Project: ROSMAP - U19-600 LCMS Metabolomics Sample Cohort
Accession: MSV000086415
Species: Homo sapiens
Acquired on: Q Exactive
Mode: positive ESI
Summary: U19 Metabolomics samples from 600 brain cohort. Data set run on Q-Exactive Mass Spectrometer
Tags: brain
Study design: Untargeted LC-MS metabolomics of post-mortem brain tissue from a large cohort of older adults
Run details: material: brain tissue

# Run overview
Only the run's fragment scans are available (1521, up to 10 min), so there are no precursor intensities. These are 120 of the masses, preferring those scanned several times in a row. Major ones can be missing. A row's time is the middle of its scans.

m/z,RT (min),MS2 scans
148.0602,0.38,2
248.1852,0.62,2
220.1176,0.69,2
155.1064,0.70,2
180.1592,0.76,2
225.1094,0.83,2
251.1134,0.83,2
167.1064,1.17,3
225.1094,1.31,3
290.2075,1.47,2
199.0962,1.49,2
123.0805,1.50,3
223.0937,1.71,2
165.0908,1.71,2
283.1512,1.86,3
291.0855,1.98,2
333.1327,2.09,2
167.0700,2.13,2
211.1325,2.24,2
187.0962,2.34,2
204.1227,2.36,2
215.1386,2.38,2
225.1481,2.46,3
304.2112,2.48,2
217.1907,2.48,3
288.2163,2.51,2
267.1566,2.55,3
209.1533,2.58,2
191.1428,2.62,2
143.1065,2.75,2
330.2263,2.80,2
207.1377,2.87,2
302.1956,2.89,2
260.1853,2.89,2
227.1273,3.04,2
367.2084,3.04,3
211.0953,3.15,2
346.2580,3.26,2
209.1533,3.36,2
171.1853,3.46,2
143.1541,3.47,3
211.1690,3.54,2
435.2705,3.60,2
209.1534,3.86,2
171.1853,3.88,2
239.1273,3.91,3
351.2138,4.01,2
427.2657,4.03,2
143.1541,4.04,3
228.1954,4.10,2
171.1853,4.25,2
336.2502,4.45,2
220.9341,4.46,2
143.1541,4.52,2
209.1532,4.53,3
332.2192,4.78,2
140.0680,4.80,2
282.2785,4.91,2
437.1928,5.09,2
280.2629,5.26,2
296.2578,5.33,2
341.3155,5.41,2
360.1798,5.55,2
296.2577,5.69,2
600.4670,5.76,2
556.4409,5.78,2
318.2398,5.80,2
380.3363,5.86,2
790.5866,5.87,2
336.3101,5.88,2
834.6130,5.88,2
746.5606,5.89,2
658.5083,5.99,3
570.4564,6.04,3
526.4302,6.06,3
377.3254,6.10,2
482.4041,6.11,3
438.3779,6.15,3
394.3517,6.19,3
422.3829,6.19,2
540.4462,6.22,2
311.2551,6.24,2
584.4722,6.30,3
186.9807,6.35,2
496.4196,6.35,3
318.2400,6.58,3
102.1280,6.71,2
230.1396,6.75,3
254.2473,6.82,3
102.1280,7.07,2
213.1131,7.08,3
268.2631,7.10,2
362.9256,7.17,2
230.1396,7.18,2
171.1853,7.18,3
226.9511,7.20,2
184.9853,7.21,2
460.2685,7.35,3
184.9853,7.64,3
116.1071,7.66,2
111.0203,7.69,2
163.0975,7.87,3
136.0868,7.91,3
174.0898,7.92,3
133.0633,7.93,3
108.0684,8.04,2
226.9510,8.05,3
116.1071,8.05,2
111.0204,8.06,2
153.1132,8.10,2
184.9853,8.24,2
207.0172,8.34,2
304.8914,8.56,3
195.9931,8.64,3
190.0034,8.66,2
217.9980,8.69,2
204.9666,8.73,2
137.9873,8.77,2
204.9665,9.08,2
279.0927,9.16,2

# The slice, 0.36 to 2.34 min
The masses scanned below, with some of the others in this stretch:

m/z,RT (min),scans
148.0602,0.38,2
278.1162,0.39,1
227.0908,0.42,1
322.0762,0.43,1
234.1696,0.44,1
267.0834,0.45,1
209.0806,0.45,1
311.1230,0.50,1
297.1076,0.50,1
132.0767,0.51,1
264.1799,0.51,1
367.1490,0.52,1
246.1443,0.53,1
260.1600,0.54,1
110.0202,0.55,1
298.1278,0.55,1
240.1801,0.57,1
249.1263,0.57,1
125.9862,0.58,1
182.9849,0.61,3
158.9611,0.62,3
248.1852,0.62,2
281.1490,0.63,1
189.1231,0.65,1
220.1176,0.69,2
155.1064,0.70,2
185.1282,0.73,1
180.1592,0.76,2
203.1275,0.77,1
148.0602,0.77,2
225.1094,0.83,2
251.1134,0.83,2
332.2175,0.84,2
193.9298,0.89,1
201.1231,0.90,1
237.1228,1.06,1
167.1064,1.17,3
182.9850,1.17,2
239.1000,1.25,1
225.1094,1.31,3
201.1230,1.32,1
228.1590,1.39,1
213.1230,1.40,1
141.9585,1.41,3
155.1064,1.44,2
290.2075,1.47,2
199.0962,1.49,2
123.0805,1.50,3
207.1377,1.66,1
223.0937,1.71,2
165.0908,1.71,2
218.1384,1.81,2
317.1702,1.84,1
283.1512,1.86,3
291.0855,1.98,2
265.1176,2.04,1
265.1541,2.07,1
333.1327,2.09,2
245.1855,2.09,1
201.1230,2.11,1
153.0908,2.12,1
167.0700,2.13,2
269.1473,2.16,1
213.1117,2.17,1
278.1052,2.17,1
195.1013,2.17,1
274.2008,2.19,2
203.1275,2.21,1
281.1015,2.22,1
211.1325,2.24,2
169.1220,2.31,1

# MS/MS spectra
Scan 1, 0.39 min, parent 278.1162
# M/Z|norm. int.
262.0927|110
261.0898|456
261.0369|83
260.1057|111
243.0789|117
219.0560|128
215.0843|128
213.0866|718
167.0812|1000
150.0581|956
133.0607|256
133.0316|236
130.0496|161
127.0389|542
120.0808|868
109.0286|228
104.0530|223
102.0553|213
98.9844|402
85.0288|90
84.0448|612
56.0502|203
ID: Ion formula C10H20N3O4S+; adduct and structure open.
Peak assignments:
  56.0502 C3H6N+
  84.0448 C4H6NO+ (C6H14N2O3S lost)
  85.0288 C4H5O2+ (C6H15N3O2S lost)
  102.0553 C4H8NO2+ (C6H12N2O2S lost)
  104.0530 C4H10NS+ (C6H10N2O4 lost)
  109.0286 C6H5O2+
  120.0808 C8H10N+
  127.0389 C6H7O3+ (C4H13N3OS lost)
  130.0496 C5H8NO3+ (C5H12N2OS lost)
  133.0316 C5H9O2S+ (C5H11N3O2 lost)
  133.0607 C4H9N2O3+ (C6H11NOS lost)
  150.0581 C5H12NO2S+ (C5H8N2O2 lost)
  167.0812 C8H11N2O2+
  213.0866 C9H13N2O4+
  215.0843 C9H15N2O2S+ (CH5NO2 lost)
  243.0789 C10H15N2O3S+ (H2O + NH3 lost)
  260.1057 C10H18N3O3S+ (H2O lost)
  261.0898 C10H17N2O4S+ (NH3 lost)

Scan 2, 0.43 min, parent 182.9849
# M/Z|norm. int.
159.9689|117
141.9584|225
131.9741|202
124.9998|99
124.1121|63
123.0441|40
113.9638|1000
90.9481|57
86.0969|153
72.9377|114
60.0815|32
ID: Likely inorganic or metal-containing ion.

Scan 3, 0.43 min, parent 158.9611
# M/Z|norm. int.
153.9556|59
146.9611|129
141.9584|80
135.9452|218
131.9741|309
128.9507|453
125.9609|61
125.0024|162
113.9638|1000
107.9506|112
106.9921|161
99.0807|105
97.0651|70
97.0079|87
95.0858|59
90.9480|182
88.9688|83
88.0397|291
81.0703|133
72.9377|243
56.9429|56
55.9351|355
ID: Likely inorganic or metal-containing ion.

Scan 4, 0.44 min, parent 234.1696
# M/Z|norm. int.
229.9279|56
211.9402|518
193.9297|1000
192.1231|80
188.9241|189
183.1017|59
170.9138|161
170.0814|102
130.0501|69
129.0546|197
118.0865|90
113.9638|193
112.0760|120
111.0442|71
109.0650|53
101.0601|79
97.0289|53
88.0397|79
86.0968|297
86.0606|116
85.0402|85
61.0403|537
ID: Best ion formula, uncertain: C11H24NO4+. A better scan would help confirm this. Some main peaks are unassigned, so the spectrum may be mixed.

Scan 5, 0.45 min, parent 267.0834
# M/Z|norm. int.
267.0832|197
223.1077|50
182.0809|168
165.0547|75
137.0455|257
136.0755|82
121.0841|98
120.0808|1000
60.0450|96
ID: By mass alone: 137.0455 C5H5N4O+, 136.0755 C8H10NO+, 120.0808 C8H10N+. Candidate ion formulas, none certain: C9H11N6O4+, score 0.41.

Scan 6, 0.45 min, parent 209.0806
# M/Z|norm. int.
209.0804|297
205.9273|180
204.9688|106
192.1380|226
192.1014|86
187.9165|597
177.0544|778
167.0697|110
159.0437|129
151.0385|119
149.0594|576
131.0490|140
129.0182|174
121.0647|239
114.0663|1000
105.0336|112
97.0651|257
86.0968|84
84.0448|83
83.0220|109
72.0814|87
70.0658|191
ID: Mass differences fit CH4O to 177.0544, C2H2O to 167.0697, C2H4O2 to 149.0594. By mass alone: 129.0182 C5H5O4+, 121.0647 C8H9O+, 114.0663 C4H8N3O+, 97.0651 C6H9O+, 84.0448 C4H6NO+.

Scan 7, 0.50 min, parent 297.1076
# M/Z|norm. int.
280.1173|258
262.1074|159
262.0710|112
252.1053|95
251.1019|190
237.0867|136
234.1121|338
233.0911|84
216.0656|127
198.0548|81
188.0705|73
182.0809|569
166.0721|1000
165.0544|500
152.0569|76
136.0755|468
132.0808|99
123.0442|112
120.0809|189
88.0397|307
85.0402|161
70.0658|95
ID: [M+H]+ of C13H16N2O6; a weak lead is Aspartyltyrosine, NC(CC(=O)O)C(=O)NC(Cc1ccc(O)cc1)C(=O)O or something close to it. Likely class: Carboxylic acids and derivatives.
Peak assignments:
  70.0658 C4H8N+
  85.0402 C3H5N2O+
  88.0397 C3H6NO2+
  120.0809 C8H10N+ (C5H7NO6 lost)
  123.0442 C7H7O2+ (C6H10N2O4 lost)
  132.0808 C9H10N+ (C4H7NO6 lost)
  136.0755 C8H10NO+ (C5H7NO5 lost)
  165.0544 C9H9O3+ (C4H8N2O3 lost)
  166.0721 C5H12NO5+ (C8H5NO lost)
  182.0809 C9H12NO3+ (C4H5NO3 lost)
  188.0705 C11H10NO2+ (C2H7NO4 lost)
  198.0548 C12H8NO2+
  216.0656 C12H10NO3+
  237.0867 C11H13N2O4+ (C2H4O2 lost)
  251.1019 C12H15N2O4+ (CH2O2 lost)
  262.0710 C13H12NO5+ (H2O + NH3 lost)

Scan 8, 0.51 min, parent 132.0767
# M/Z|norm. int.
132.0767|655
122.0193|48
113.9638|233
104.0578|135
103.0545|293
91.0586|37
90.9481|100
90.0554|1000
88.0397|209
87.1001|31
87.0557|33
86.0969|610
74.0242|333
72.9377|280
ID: Likely Creatine, CN(CC(=O)O)C(=N)N (C4H9N3O2, [M+H]+). Likely class: Carboxylic acids and derivatives.
Possible structures for C4H9N3O2 [M+H]+ (probability):
  Creatine, CN(CC(=O)O)C(=N)N, p=85%
  none of these, p=15%
Peak assignments:
  74.0242 C2H4NO2+ (C2H6N2 lost)
  88.0397 C3H6NO2+ (CH4N2 lost)
  90.0554 C3H8NO2+ (CH2N2 lost)
  132.0767 C4H10N3O2+ (precursor)

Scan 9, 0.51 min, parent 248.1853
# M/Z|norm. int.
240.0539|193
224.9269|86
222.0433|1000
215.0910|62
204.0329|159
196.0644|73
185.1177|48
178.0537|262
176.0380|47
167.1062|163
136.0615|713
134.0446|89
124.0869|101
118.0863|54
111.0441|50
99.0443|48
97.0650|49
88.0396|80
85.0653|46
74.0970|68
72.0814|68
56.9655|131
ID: Best ion formula, uncertain: C12H26NO4+. A better scan would help confirm this. Some main peaks are unassigned, so the spectrum may be mixed.

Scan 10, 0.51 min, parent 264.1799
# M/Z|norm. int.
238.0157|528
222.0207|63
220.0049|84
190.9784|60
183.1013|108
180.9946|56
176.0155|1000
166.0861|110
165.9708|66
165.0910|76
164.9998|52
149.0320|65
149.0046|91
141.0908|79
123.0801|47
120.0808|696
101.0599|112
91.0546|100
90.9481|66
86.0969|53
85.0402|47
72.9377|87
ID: Best ion formula, uncertain: C12H26NO5+. This spectrum alone may not be enough to confirm it. Some main peaks are unassigned, so the spectrum may be mixed.

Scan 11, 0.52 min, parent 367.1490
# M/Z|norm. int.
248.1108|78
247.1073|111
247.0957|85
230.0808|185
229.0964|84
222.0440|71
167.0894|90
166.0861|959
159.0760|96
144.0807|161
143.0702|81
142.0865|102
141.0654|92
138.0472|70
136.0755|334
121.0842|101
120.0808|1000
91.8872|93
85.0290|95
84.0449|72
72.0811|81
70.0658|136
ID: C17H23N2O7+; most likely C17H22N2O7 as [M+H]+. No structure assigned. A better scan would help confirm this.
Possible structures for C17H22N2O7 [M+H]+ (probability):
  Tryptophan 2-C-mannoside, NC(Cc1c(C2OC(CO)C(O)C(O)C2O)[nH]c2ccccc12)C(=O)O, p=23%
  1-beta-D-Glucopyranosyl-L-tryptophan, NC(Cc1cn(C2OC(CO)C(O)C(O)C2O)c2ccccc12)C(=O)O, p=6%
  none of these, p=71%
Peak assignments:
  70.0658 C4H8N+
  72.0811 C4H10N+
  84.0449 C4H6NO+
  85.0290 C4H5O2+
  120.0808 C8H10N+
  136.0755 C8H10NO+
  141.0654 C6H9N2O2+
  142.0865 C7H12NO2+
  143.0702 C7H11O3+
  144.0807 C10H10N+
  159.0760 C6H11N2O3+
  166.0861 C9H12NO2+
  229.0964 C13H13N2O2+ (C4H10O5 lost)
  230.0808 C13H12NO3+ (C4H11NO4 lost)
  247.0957 C14H15O4+ (C3H8N2O3 lost)
  247.1073 C13H15N2O3+ (C4H8O4 lost)

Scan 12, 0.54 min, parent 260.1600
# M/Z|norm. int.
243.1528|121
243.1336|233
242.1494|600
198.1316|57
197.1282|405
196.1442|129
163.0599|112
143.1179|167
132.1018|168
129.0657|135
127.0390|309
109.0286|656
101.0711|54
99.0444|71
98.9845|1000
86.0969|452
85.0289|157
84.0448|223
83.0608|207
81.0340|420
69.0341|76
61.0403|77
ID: C11H22N3O4+; most likely C11H21N3O4 as [M+H]+. No structure assigned. Likely class: Carboxylic acids and derivatives.
Possible structures for C11H21N3O4 [M+H]+ (probability):
  Gln-Leu, CC(C)CC(NC(=O)C(N)CCC(N)=O)C(=O)O, p=15%
  none of these, p=85%
Peak assignments:
  69.0341 C4H5O+ (C7H17N3O3 lost)
  81.0340 C5H5O+ (C6H17N3O3 lost)
  83.0608 C4H7N2+ (C7H15NO4 lost)
  84.0448 C4H6NO+ (C7H16N2O3 lost)
  85.0289 C4H5O2+ (C7H17N3O2 lost)
  86.0969 C5H12N+ (C6H10N2O4 lost)
  99.0444 C5H7O2+ (C6H15N3O2 lost)
  101.0711 C4H9N2O+ (C7H13NO3 lost)
  109.0286 C6H5O2+
  127.0390 C6H7O3+ (C5H15N3O lost)
  129.0657 C5H9N2O2+ (C6H13NO2 lost)
  132.1018 C6H14NO2+ (C5H8N2O2 lost)
  143.1179 C7H15N2O+ (C4H7NO3 lost)
  196.1442 C10H18N3O+ (CH2O2 + H2O lost)
  197.1282 C10H17N2O2+ (CH5NO2 lost)
  242.1494 C11H20N3O3+ (H2O lost)
  243.1336 C11H19N2O4+ (NH3 lost)

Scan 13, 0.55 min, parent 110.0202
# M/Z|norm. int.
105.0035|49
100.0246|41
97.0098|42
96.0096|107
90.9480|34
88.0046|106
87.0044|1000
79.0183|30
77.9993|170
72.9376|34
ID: Likely inorganic or metal-containing ion. A better scan would help confirm this.

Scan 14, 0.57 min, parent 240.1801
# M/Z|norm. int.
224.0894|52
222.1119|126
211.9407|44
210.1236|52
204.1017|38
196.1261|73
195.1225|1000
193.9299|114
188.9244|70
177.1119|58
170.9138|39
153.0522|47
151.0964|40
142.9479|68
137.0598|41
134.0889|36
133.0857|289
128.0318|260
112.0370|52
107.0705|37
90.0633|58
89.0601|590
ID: [M+NH4]+ of C10H22O5; best candidate, uncertain: 3,6,9,12-Tetraoxatetradecan-1-ol, CCOCCOCCOCCOCCO. Likely class: Organooxygen compounds. A better scan would help confirm this.
Possible structures for C10H22O5 [M+NH4]+ (probability):
  3,6,9,12-Tetraoxatetradecan-1-ol, CCOCCOCCOCCOCCO, p=55%
  none of these, p=45%
Peak assignments:
  89.0601 C4H9O2+
  151.0964 C6H15O4+ (C4H11NO lost)
  177.1119 C8H17O4+
  195.1225 C8H19O5+ (C2H7N lost)

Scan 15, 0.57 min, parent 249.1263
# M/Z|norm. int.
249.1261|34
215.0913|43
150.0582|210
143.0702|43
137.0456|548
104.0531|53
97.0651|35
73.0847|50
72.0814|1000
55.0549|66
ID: Likely CSCCC(NC(=O)C(N)C(C)C)C(=O)O or a close isomer (C10H20N2O3S, [M+H]+). Likely class: Carboxylic acids and derivatives.
Peak assignments:
  55.0549 C4H7+ (C6H14N2O3S lost)
  72.0814 C4H10N+ (C6H11NO3S lost)
  104.0531 C4H10NS+ (C6H11NO3 lost)
  143.0702 C7H11O3+ (C3H10N2S lost)
  150.0582 C5H12NO2S+ (C5H9NO lost)
  249.1261 C10H21N2O3S+ (precursor)

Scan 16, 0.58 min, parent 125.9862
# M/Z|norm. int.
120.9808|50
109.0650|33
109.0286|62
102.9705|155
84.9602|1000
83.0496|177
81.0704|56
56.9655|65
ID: Likely calcium adduct ion: CaC3H4NO2+.

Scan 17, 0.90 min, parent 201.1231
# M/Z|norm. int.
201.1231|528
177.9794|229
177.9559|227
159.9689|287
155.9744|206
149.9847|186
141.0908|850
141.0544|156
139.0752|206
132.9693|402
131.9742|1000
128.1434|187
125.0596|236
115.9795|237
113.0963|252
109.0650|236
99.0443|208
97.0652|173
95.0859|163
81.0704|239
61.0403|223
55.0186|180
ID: Best ion formula, uncertain: C9H17N2O3+. May be an in-source fragment.
Peak assignments:
  55.0186 C3H3O+ (C6H14N2O2 lost)
  81.0704 C6H9+ (C3H8N2O3 lost)
  95.0859 C7H11+ (C2H6N2O3 lost)
  97.0652 C6H9O+ (C3H8N2O2 lost)
  99.0443 C5H7O2+ (C4H10N2O lost)
  109.0650 C7H9O+ (C2H8N2O2 lost)
  113.0963 C7H13O+ (C2H4N2O2 lost)
  125.0596 C7H9O2+ (C2H8N2O lost)
  139.0752 C8H11O2+ (CH6N2O lost)
  141.0544 C7H9O3+ (C2H8N2 lost)
  141.0908 C8H13O2+ (CH4N2O lost)
  201.1231 C9H17N2O3+ (precursor)

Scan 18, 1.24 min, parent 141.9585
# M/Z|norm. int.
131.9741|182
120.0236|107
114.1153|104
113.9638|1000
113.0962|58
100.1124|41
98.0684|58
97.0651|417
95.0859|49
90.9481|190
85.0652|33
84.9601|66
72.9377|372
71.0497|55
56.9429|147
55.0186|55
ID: Likely iron adduct ion: FeC3H4NO2+.

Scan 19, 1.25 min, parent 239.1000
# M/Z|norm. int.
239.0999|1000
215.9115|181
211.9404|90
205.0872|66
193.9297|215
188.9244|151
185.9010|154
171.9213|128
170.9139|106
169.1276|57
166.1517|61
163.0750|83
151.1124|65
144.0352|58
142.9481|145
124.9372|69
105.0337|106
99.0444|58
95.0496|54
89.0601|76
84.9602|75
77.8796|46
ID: Likely inorganic or metal-containing ion. A better scan would help confirm this.

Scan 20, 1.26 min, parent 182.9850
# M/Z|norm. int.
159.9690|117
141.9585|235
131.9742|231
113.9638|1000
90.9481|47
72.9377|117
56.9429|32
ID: Likely inorganic or metal-containing ion.

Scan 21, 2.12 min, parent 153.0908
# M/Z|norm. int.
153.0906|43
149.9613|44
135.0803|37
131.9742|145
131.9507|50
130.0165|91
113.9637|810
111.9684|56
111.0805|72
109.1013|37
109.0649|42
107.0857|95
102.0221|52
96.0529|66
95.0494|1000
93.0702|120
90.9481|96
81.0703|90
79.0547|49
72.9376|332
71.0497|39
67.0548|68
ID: C9H13O2+; most likely C9H12O2 as [M+H]+. No structure assigned. Some main peaks are unassigned, so the spectrum may be mixed.

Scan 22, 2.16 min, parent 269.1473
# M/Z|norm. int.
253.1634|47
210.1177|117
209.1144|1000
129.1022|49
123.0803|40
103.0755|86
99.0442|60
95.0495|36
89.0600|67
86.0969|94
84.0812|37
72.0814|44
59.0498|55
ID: By mass alone: 103.0755 C5H11O2+, 99.0442 C5H7O2+, 89.0600 C4H9O2+, 86.0969 C5H12N+.

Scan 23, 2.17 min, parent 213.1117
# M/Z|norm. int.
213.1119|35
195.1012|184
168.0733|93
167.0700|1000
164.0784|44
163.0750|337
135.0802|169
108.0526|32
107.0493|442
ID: [M+H]+ of C11H16O4; best candidate, uncertain: 4-(3-hydroxypropyl)-2,6-dimethoxyphenol, COc1cc(CCCO)cc(OC)c1O. Likely class: Phenols.
Possible structures for C11H16O4 [M+H]+ (probability):
  4-(3-hydroxypropyl)-2,6-dimethoxyphenol, COc1cc(CCCO)cc(OC)c1O, p=69%
  none of these, p=31%
Peak assignments:
  107.0493 C7H7O+ (C4H10O3 lost)
  135.0802 C9H11O+ (C2H6O3 lost)
  163.0750 C10H11O2+
  167.0700 C9H11O3+ (C2H6O lost)
  195.1012 C11H15O3+ (H2O lost)
  213.1119 C11H17O4+ (precursor)

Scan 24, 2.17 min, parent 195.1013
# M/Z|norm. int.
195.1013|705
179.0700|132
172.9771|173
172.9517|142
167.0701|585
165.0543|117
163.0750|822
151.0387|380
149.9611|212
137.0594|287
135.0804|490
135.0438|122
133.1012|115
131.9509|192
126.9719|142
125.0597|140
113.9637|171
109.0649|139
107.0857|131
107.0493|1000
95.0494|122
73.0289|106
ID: Elutes with scan 23, and the two masses fit one molecule, C11H16O4, as [M+H]+ there and [M+H-H2O]+ here. That would make the ion C11H15O3+.
Peak assignments:
  73.0289 C3H5O2+ (C8H10O lost)
  95.0494 C6H7O+ (C5H8O2 lost)
  107.0493 C7H7O+ (C4H8O2 lost)
  107.0857 C8H11+ (C3H4O3 lost)
  109.0649 C7H9O+ (C4H6O2 lost)
  125.0597 C7H9O2+ (C4H6O lost)
  133.1012 C10H13+ (CH2O3 lost)
  135.0438 C8H7O2+ (C3H8O lost)
  135.0804 C9H11O+ (C2H4O2 lost)
  137.0594 C8H9O2+ (C3H6O lost)
  151.0387 C8H7O3+ (C3H8 lost)
  163.0750 C10H11O2+ (CH4O lost)
  165.0543 C9H9O3+ (C2H6 lost)
  167.0701 C9H11O3+ (C2H4 lost)
  179.0700 C10H11O3+ (CH4 lost)
  195.1013 C11H15O3+ (precursor)

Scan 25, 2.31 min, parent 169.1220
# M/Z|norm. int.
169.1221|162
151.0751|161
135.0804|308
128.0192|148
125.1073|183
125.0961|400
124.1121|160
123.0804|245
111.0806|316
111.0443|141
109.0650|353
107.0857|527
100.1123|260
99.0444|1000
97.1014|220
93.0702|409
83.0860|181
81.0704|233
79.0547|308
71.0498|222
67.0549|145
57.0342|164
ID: C10H17O2+; most likely C10H16O2 as [M+H]+. No structure assigned.
Peak assignments:
  57.0342 C3H5O+ (C7H12O lost)
  67.0549 C5H7+ (C5H10O2 lost)
  71.0498 C4H7O+ (C6H10O lost)
  79.0547 C6H7+ (C4H10O2 lost)
  81.0704 C6H9+ (C4H8O2 lost)
  83.0860 C6H11+ (C4H6O2 lost)
  93.0702 C7H9+ (C3H8O2 lost)
  97.1014 C7H13+ (C3H4O2 lost)
  99.0444 C5H7O2+ (C5H10 lost)
  107.0857 C8H11+ (C2H6O2 lost)
  109.0650 C7H9O+ (C3H8O lost)
  111.0443 C6H7O2+ (C4H10 lost)
  111.0806 C7H11O+ (C3H6O lost)
  123.0804 C8H11O+ (C2H6O lost)
  125.0961 C8H13O+ (C2H4O lost)
  135.0804 C9H11O+
  169.1221 C10H17O2+ (precursor)

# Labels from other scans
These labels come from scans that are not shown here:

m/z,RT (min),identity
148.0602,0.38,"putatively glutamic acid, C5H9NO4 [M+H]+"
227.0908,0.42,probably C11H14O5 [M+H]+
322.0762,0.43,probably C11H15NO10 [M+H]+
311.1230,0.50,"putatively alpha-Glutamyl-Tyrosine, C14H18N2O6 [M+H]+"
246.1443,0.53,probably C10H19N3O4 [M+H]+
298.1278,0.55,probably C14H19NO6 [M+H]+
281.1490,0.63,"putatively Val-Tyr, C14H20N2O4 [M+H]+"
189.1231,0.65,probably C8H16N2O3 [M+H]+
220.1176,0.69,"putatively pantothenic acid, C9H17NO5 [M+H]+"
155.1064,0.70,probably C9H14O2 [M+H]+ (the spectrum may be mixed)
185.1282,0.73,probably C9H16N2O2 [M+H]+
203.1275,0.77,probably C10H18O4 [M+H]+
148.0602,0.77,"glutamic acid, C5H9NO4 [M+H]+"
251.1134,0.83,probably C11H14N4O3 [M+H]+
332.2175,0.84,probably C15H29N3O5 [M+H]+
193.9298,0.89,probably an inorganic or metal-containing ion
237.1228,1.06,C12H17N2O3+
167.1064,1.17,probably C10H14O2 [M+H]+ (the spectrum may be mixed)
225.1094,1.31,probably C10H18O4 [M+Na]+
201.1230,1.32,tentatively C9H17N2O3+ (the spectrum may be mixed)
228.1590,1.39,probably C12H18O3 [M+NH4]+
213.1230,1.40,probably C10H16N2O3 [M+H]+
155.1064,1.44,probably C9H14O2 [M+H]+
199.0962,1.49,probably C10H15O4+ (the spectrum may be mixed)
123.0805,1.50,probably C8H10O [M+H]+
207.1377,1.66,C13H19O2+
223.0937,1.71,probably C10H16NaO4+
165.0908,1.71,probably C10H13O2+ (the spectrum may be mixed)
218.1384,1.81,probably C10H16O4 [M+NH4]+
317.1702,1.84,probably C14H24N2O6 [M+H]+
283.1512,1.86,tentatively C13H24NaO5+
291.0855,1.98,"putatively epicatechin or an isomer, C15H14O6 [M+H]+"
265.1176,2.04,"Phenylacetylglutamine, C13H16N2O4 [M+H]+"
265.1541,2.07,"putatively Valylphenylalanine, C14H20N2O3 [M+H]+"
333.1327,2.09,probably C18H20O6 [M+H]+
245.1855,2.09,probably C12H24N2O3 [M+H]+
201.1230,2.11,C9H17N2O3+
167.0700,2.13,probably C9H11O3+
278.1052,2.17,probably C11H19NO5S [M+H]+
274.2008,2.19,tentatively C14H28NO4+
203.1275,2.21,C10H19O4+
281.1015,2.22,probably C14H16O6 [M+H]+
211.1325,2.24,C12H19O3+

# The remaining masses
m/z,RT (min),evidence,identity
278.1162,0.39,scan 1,C10H20N3O4S+
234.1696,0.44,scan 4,tentatively C11H24NO4+ (the spectrum may be mixed)
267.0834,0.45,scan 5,unlabelled
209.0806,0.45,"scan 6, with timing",probably [M+H-H2O]+ of the molecule that gives 227.0908 (C11H14O5)
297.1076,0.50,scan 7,"tentatively Aspartyltyrosine or an isomer, C13H16N2O6 [M+H]+"
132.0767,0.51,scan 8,"likely Creatine, C4H9N3O2 [M+H]+"
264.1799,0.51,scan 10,tentatively C12H26NO5+ (the spectrum may be mixed)
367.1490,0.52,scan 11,probably C17H22N2O7 [M+H]+
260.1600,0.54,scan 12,probably C11H21N3O4 [M+H]+
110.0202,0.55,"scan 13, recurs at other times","probably an inorganic or metal-containing ion (perhaps background, or a peak's tail)"
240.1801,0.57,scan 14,"tentatively 3,6,9,12-Tetraoxatetradecan-1-ol, C10H22O5 [M+NH4]+, usually a lab contaminant"
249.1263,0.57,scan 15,"likely CSCCC(NC(=O)C(N)C(C)C)C(=O)O or an isomer, C10H20N2O3S [M+H]+"
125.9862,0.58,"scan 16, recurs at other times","probably a calcium adduct ion (perhaps background, or a peak's tail)"
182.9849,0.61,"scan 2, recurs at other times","probably an inorganic or metal-containing ion (perhaps background, or a peak's tail)"
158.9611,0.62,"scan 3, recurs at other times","probably an inorganic or metal-containing ion (perhaps background, or a peak's tail)"
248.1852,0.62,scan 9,tentatively C12H26NO4+ (the spectrum may be mixed)
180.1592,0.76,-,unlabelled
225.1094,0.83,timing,probably [M+Na]+ of the molecule that gives 203.1275 (C10H18O4)
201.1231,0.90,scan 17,tentatively C9H17N2O3+
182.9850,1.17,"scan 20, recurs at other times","probably an inorganic or metal-containing ion (perhaps background, or a peak's tail)"
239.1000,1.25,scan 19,probably an inorganic or metal-containing ion
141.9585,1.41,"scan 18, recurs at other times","probably an iron adduct ion (perhaps background, or a peak's tail)"
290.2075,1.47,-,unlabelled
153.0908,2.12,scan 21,probably C9H12O2 [M+H]+ (the spectrum may be mixed)
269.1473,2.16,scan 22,unlabelled
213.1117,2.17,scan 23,"tentatively 4-(3-hydroxypropyl)-2,6-dimethoxyphenol, C11H16O4 [M+H]+"
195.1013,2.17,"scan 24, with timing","probably [M+H-H2O]+ of the molecule that gives 213.1117 (tentatively 4-(3-hydroxypropyl)-2,6-dimethoxyphenol)"
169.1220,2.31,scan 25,probably C10H16O2 [M+H]+

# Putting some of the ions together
- At 0.42 min, 2 masses probably come from one molecule, C11H14O5: 227.0908 [M+H]+ and 209.0806 [M+H-H2O]+.
- At 0.77 min, 2 masses probably come from one molecule, C10H18O4: 203.1275 [M+H]+ and 225.1094 [M+Na]+.
- At 2.17 min, 2 masses probably come from one molecule, tentatively 4-(3-hydroxypropyl)-2,6-dimethoxyphenol (C11H16O4): 213.1117 [M+H]+ and 195.1013 [M+H-H2O]+.